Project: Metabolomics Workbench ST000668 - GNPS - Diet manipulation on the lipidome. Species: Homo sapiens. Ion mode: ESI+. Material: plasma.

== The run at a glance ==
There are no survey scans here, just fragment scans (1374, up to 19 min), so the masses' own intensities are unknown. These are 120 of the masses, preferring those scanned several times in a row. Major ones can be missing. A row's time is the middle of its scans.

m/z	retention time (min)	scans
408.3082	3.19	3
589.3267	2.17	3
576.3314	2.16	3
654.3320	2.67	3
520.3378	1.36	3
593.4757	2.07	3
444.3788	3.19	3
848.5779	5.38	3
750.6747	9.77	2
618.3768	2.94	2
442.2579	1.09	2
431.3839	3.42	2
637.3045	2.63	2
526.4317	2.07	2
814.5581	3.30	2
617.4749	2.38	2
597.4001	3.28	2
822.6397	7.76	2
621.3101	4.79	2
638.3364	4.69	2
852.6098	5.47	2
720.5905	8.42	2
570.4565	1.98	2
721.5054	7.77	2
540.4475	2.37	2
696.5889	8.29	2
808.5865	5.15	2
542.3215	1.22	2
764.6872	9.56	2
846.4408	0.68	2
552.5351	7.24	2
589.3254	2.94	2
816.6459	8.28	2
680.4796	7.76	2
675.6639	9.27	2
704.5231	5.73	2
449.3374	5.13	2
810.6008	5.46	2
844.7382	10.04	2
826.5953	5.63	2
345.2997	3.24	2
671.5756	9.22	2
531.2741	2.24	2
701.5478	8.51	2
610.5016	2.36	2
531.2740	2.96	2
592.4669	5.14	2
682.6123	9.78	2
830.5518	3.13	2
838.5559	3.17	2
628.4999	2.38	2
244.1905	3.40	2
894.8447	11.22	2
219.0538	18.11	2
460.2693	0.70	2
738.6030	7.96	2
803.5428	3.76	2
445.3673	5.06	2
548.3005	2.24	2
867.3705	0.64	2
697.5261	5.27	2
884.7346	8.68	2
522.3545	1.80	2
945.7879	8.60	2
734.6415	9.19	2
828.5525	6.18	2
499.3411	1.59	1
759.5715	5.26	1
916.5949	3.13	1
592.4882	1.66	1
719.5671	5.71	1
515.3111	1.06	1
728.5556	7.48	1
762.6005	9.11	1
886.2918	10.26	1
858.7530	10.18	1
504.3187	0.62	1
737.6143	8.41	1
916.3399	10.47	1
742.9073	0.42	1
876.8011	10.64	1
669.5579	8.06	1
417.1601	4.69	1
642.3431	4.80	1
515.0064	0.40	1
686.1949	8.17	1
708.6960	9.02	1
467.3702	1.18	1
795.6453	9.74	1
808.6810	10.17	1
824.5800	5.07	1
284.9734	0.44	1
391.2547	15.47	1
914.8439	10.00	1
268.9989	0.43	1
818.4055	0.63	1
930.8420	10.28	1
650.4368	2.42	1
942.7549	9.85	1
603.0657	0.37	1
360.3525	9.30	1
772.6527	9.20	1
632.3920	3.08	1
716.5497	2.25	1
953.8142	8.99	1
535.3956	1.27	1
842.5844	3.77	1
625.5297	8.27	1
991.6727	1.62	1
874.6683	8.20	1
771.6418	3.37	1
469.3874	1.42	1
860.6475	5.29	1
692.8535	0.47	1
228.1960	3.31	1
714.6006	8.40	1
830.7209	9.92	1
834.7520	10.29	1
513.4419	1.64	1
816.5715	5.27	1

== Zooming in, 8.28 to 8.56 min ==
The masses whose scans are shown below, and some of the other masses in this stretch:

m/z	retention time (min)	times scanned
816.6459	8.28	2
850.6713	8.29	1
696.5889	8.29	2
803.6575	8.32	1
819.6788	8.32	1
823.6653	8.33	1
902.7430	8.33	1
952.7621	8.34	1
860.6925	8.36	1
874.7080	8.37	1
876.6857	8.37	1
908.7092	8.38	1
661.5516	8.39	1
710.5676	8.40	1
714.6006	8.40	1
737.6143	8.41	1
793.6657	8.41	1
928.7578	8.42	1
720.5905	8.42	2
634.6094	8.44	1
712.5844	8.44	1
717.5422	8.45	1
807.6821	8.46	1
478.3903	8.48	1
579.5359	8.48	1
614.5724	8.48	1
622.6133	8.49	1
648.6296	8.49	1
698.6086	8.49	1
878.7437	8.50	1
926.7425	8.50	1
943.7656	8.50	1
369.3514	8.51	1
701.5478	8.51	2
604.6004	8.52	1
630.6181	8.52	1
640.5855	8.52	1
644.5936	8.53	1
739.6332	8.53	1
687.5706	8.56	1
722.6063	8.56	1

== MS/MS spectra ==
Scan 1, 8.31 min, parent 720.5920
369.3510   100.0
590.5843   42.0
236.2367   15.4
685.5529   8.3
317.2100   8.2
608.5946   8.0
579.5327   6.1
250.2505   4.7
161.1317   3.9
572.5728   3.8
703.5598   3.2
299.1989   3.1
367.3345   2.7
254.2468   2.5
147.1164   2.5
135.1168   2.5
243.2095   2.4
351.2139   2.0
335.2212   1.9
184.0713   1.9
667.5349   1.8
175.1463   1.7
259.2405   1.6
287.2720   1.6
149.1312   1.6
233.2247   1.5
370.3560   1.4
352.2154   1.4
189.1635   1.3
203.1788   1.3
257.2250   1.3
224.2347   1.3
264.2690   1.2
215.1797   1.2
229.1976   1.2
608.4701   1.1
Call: [M+NH4]+ of C47H74O4, probably CCCCCC(O)C=CC1C(=O)C=CC1CC=CCCCC(=O)OC1CCC2(C)C(=CCC3C2CCC2(C)C(C(C)CCCC(C)C)CCC32)C1. Likely class: Steroids and steroid derivatives.
Candidates for C47H74O4 [M+NH4]+, with the chance of each: CCCCCC(O)C=CC1C(=O)C=CC1CC=CCCCC(=O)OC1CCC2(C)C(=CCC3C2CCC2(C)C(C(C)CCCC(C)C)CCC32)C1 (0.73) | other (0.27)

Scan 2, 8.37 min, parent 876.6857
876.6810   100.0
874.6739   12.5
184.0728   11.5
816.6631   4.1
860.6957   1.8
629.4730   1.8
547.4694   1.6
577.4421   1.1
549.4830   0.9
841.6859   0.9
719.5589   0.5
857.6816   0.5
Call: ether phosphatidylcholine; PC O-44:6; C52H94NO7P; [M+H]+.

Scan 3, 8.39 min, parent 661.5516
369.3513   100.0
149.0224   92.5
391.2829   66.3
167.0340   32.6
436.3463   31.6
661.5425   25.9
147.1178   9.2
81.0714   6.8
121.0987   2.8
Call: Tentative composition C40H73N2O5+.

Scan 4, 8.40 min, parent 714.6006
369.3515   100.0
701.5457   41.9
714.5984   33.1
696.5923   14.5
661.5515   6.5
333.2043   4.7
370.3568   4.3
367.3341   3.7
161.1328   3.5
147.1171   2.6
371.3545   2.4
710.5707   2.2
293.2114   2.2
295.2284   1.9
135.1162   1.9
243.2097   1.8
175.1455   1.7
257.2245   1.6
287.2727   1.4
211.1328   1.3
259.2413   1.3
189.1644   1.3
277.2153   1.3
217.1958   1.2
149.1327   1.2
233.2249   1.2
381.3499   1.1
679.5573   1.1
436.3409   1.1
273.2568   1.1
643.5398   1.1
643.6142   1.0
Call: Tentative composition C45H80NO5+.

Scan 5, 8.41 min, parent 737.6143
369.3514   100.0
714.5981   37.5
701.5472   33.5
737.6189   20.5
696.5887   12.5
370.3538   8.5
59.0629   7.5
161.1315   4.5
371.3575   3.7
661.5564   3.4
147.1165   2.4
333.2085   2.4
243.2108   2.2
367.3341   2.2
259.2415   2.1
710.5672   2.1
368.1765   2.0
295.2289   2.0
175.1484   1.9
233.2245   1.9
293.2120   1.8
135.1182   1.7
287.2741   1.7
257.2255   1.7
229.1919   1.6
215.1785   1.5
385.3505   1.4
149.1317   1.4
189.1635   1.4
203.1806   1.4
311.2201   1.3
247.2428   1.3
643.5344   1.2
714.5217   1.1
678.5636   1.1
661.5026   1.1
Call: Tentative composition C47H81N2O4+. Another ion of the same compound would help confirm this.

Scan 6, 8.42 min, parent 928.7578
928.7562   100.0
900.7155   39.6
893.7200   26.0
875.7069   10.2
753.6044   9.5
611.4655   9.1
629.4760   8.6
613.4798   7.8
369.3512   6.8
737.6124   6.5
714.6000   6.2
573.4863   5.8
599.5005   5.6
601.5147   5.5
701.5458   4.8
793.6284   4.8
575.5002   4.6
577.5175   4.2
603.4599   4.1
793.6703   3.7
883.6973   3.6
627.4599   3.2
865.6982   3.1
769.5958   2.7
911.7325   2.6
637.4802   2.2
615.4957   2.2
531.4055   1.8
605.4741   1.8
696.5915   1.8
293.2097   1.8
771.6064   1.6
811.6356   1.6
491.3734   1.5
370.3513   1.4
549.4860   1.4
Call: Tentative composition C57H102NO8+. A better scan would help confirm this.

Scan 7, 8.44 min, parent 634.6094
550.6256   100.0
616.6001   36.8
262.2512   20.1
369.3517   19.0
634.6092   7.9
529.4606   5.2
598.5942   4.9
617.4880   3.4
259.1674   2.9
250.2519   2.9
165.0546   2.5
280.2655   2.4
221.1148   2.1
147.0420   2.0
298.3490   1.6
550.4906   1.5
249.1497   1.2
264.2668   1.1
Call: Ion C41H80NO3+, likely [M+H]+ of C41H79NO3; structure open. A better scan would help confirm this.

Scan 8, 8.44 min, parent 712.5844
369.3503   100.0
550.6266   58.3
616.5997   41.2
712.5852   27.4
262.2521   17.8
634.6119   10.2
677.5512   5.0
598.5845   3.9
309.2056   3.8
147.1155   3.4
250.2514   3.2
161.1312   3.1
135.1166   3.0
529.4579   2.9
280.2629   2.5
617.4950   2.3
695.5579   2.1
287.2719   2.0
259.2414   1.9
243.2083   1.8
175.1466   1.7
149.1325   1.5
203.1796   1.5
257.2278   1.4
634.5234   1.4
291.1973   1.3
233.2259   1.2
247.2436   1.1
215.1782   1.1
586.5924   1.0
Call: Tentative composition C45H78NO5+.
Candidates for C45H77NO5 [M+H]+, with the chance of each: CC=CCOC(=O)CC(CCCCCOC1CCC2(C)C(=CCC3C2CCC2(C)C(C(C)CCCC(C)C)CCC32)C1)OC(=O)CCCN(C)C (0.14) | CC(=O)OCC=CCC(CCCCCOC1CCC2(C)C(=CCC3C2CCC2(C)C(C(C)CCCC(C)C)CCC32)C1)OC(=O)CCCN(C)C (0.08) | other (0.78)

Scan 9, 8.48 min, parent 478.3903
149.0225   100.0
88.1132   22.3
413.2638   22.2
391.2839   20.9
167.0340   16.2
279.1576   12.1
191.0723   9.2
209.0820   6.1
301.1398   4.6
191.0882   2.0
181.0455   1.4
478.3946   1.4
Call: Tentative composition C29H52NO4+. A better scan would help confirm this.

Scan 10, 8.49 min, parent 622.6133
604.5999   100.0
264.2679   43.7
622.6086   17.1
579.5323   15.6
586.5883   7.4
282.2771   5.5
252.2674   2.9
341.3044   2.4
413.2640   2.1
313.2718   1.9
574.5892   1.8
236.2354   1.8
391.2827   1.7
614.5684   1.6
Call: Cer 18:1;O2/22:0, C40H79NO3, [M+H]+; ceramide by its class-specific fragments. Double-bond positions are not determined.

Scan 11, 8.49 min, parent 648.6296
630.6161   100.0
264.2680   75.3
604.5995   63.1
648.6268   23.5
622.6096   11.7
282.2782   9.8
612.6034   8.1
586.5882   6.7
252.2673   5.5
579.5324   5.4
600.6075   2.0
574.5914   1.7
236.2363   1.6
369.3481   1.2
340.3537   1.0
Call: Fragments are those of a ceramide. Mass fits Cer 18:1;O2/24:1, C42H81NO3, as [M+H]+. Double-bond positions are not determined.

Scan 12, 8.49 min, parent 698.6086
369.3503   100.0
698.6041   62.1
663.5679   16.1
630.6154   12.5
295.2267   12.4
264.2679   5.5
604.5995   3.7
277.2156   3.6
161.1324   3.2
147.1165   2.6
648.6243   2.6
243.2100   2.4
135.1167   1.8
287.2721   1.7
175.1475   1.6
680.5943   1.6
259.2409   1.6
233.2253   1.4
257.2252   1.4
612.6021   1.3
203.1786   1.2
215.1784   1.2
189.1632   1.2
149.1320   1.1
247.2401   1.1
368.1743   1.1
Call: Ion C45H80NO4+, likely [M+NH4]+ of C45H76O4; structure open. Likely class: Steroids and steroid derivatives.

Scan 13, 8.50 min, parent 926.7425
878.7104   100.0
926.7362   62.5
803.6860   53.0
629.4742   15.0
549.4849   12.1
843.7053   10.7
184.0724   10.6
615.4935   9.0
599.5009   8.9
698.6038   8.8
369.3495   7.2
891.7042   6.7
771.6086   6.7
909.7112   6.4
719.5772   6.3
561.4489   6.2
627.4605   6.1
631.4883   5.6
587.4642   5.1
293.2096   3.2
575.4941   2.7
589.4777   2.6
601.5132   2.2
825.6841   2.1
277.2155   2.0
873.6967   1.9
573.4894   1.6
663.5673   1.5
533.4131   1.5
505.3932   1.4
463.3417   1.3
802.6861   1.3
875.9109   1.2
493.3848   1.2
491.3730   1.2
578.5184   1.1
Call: The ion is C55H101NNaO8+. Another ion of the same compound would help confirm this.

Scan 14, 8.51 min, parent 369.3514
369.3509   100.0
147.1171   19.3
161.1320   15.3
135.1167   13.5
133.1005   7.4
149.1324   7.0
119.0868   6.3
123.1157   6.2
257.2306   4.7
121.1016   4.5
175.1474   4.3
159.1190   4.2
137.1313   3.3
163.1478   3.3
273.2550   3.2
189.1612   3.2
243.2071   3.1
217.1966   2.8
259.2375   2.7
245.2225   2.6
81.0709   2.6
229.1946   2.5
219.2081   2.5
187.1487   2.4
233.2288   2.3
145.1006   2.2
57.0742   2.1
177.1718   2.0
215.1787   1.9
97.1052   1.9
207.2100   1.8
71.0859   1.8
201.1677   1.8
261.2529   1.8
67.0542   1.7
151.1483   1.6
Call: The ion is C27H45+. Likely class: Steroids and steroid derivatives. May be an in-source fragment.

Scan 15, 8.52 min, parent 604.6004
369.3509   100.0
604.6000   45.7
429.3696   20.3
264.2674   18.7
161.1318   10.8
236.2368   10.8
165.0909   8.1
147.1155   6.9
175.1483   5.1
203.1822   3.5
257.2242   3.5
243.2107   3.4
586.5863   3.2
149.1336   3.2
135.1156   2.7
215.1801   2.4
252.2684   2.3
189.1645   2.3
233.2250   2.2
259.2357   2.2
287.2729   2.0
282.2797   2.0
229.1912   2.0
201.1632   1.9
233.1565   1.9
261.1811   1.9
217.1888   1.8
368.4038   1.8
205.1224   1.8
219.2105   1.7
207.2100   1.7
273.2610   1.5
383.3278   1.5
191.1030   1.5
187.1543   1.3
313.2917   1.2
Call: Formula candidates: C40H78NO2+ 0.79.

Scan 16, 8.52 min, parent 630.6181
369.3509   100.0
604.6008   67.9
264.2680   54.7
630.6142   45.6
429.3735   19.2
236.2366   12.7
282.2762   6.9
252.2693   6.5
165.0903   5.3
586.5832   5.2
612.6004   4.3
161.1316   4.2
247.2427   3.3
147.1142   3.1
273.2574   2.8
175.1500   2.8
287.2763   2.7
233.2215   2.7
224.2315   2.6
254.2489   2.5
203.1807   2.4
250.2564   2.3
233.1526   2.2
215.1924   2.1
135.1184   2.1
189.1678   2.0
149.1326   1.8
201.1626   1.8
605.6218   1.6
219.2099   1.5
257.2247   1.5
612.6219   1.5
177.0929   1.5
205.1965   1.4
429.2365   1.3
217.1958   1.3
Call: Elutes with scan 11, and together they fit one molecule, C42H81NO3, as [M+H]+ there and [M+H-H2O]+ here. So this ion is probably C42H80NO2+.

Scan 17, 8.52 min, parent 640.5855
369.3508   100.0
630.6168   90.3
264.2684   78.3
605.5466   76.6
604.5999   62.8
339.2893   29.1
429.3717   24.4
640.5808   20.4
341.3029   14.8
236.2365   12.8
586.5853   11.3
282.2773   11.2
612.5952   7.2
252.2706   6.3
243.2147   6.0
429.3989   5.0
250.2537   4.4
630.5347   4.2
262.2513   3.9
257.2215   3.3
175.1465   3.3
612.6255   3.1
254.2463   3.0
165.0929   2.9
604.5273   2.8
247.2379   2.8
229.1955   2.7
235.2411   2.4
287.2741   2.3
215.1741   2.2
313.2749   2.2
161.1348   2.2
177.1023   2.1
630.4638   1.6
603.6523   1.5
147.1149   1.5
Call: The ion is C39H78NO5+. Some main peaks are unassigned, so the spectrum may be mixed.

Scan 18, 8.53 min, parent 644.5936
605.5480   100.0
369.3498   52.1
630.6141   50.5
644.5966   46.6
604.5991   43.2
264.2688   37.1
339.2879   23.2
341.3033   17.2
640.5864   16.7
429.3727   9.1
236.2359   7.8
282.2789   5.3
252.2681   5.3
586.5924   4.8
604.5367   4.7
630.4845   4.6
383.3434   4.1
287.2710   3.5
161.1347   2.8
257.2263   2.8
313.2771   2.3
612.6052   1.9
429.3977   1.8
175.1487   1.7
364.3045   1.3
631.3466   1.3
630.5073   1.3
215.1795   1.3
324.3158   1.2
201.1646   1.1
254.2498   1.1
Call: Appears at about the same time as scan 10, and the two masses fit one molecule, C40H79NO3, as [M+H]+ there and [M+Na]+ here. So this ion is probably C40H79NNaO3+.

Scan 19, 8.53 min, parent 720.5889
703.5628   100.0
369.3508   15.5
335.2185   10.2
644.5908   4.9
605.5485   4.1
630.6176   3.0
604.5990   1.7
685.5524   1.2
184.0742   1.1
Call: The ion is C45H79NNaO4+. Another ion of the same compound would help confirm this.

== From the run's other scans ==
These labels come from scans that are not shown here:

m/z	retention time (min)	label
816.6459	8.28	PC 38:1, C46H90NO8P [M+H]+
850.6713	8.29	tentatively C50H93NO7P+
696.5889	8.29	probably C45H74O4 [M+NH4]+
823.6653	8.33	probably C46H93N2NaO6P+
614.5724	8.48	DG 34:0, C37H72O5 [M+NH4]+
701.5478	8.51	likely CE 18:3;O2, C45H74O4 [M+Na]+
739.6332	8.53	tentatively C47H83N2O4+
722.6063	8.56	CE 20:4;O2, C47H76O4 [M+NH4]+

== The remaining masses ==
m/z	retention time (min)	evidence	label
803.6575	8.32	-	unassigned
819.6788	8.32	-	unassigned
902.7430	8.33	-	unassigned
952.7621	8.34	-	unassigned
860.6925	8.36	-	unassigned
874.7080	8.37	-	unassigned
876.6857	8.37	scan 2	PC O-44:6, C52H94NO7P [M+H]+
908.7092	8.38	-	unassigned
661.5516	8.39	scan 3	tentatively C40H73N2O5+
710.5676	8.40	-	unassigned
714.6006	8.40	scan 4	tentatively C45H80NO5+
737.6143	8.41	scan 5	tentatively C47H81N2O4+
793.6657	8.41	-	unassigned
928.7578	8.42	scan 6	tentatively C57H102NO8+
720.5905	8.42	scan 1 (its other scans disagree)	likely CCCCCC(O)C=CC1C(=O)C=CC1CC=CCCCC(=O)OC1CCC2(C)C(=CCC3C2CCC2(C)C(C(C)CCCC(C)C)CCC32)C1, C47H74O4 [M+NH4]+
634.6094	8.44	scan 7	probably C41H79NO3 [M+H]+
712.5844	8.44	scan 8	tentatively C45H78NO5+
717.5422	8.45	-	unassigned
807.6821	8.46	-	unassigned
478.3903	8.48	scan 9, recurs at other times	tentatively C29H52NO4+ (perhaps background, or a peak's tail)
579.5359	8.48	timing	probably [M+H-H2O]+ of the molecule that gives 614.5724 (DG 34:0)
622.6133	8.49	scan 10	Cer 18:1;O2/22:0, C40H79NO3 [M+H]+
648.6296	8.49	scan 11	Cer 18:1;O2/24:1, C42H81NO3 [M+H]+
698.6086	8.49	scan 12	probably C45H76O4 [M+NH4]+
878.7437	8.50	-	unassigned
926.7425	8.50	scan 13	probably C55H101NNaO8+
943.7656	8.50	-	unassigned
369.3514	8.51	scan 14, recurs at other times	C27H45+ (perhaps background, or a peak's tail)
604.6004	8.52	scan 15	unassigned
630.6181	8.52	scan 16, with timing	probably [M+H-H2O]+ of the molecule that gives 648.6296 (Cer 18:1;O2/24:1)
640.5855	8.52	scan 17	probably C39H78NO5+ (the spectrum may be mixed)
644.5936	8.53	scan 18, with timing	probably [M+Na]+ of the molecule that gives 622.6133 (Cer 18:1;O2/22:0)
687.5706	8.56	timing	probably [M+H-H2O]+ of the molecule that gives 722.6063 (CE 20:4;O2)

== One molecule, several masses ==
- At 8.48 min, 2 masses probably come from one molecule, DG 34:0 (C37H72O5): 614.5724 [M+NH4]+ and 579.5359 [M+H-H2O]+.
- At 8.49 min, 2 masses probably come from one molecule, Cer 18:1;O2/22:0 (C40H79NO3): 622.6133 [M+H]+ and 644.5936 [M+Na]+.
- At 8.49 min, 2 masses probably come from one molecule, Cer 18:1;O2/24:1 (C42H81NO3): 648.6296 [M+H]+ and 630.6181 [M+H-H2O]+.
- At 8.56 min, 2 masses probably come from one molecule, CE 20:4;O2 (C47H76O4): 722.6063 [M+NH4]+ and 687.5706 [M+H-H2O]+.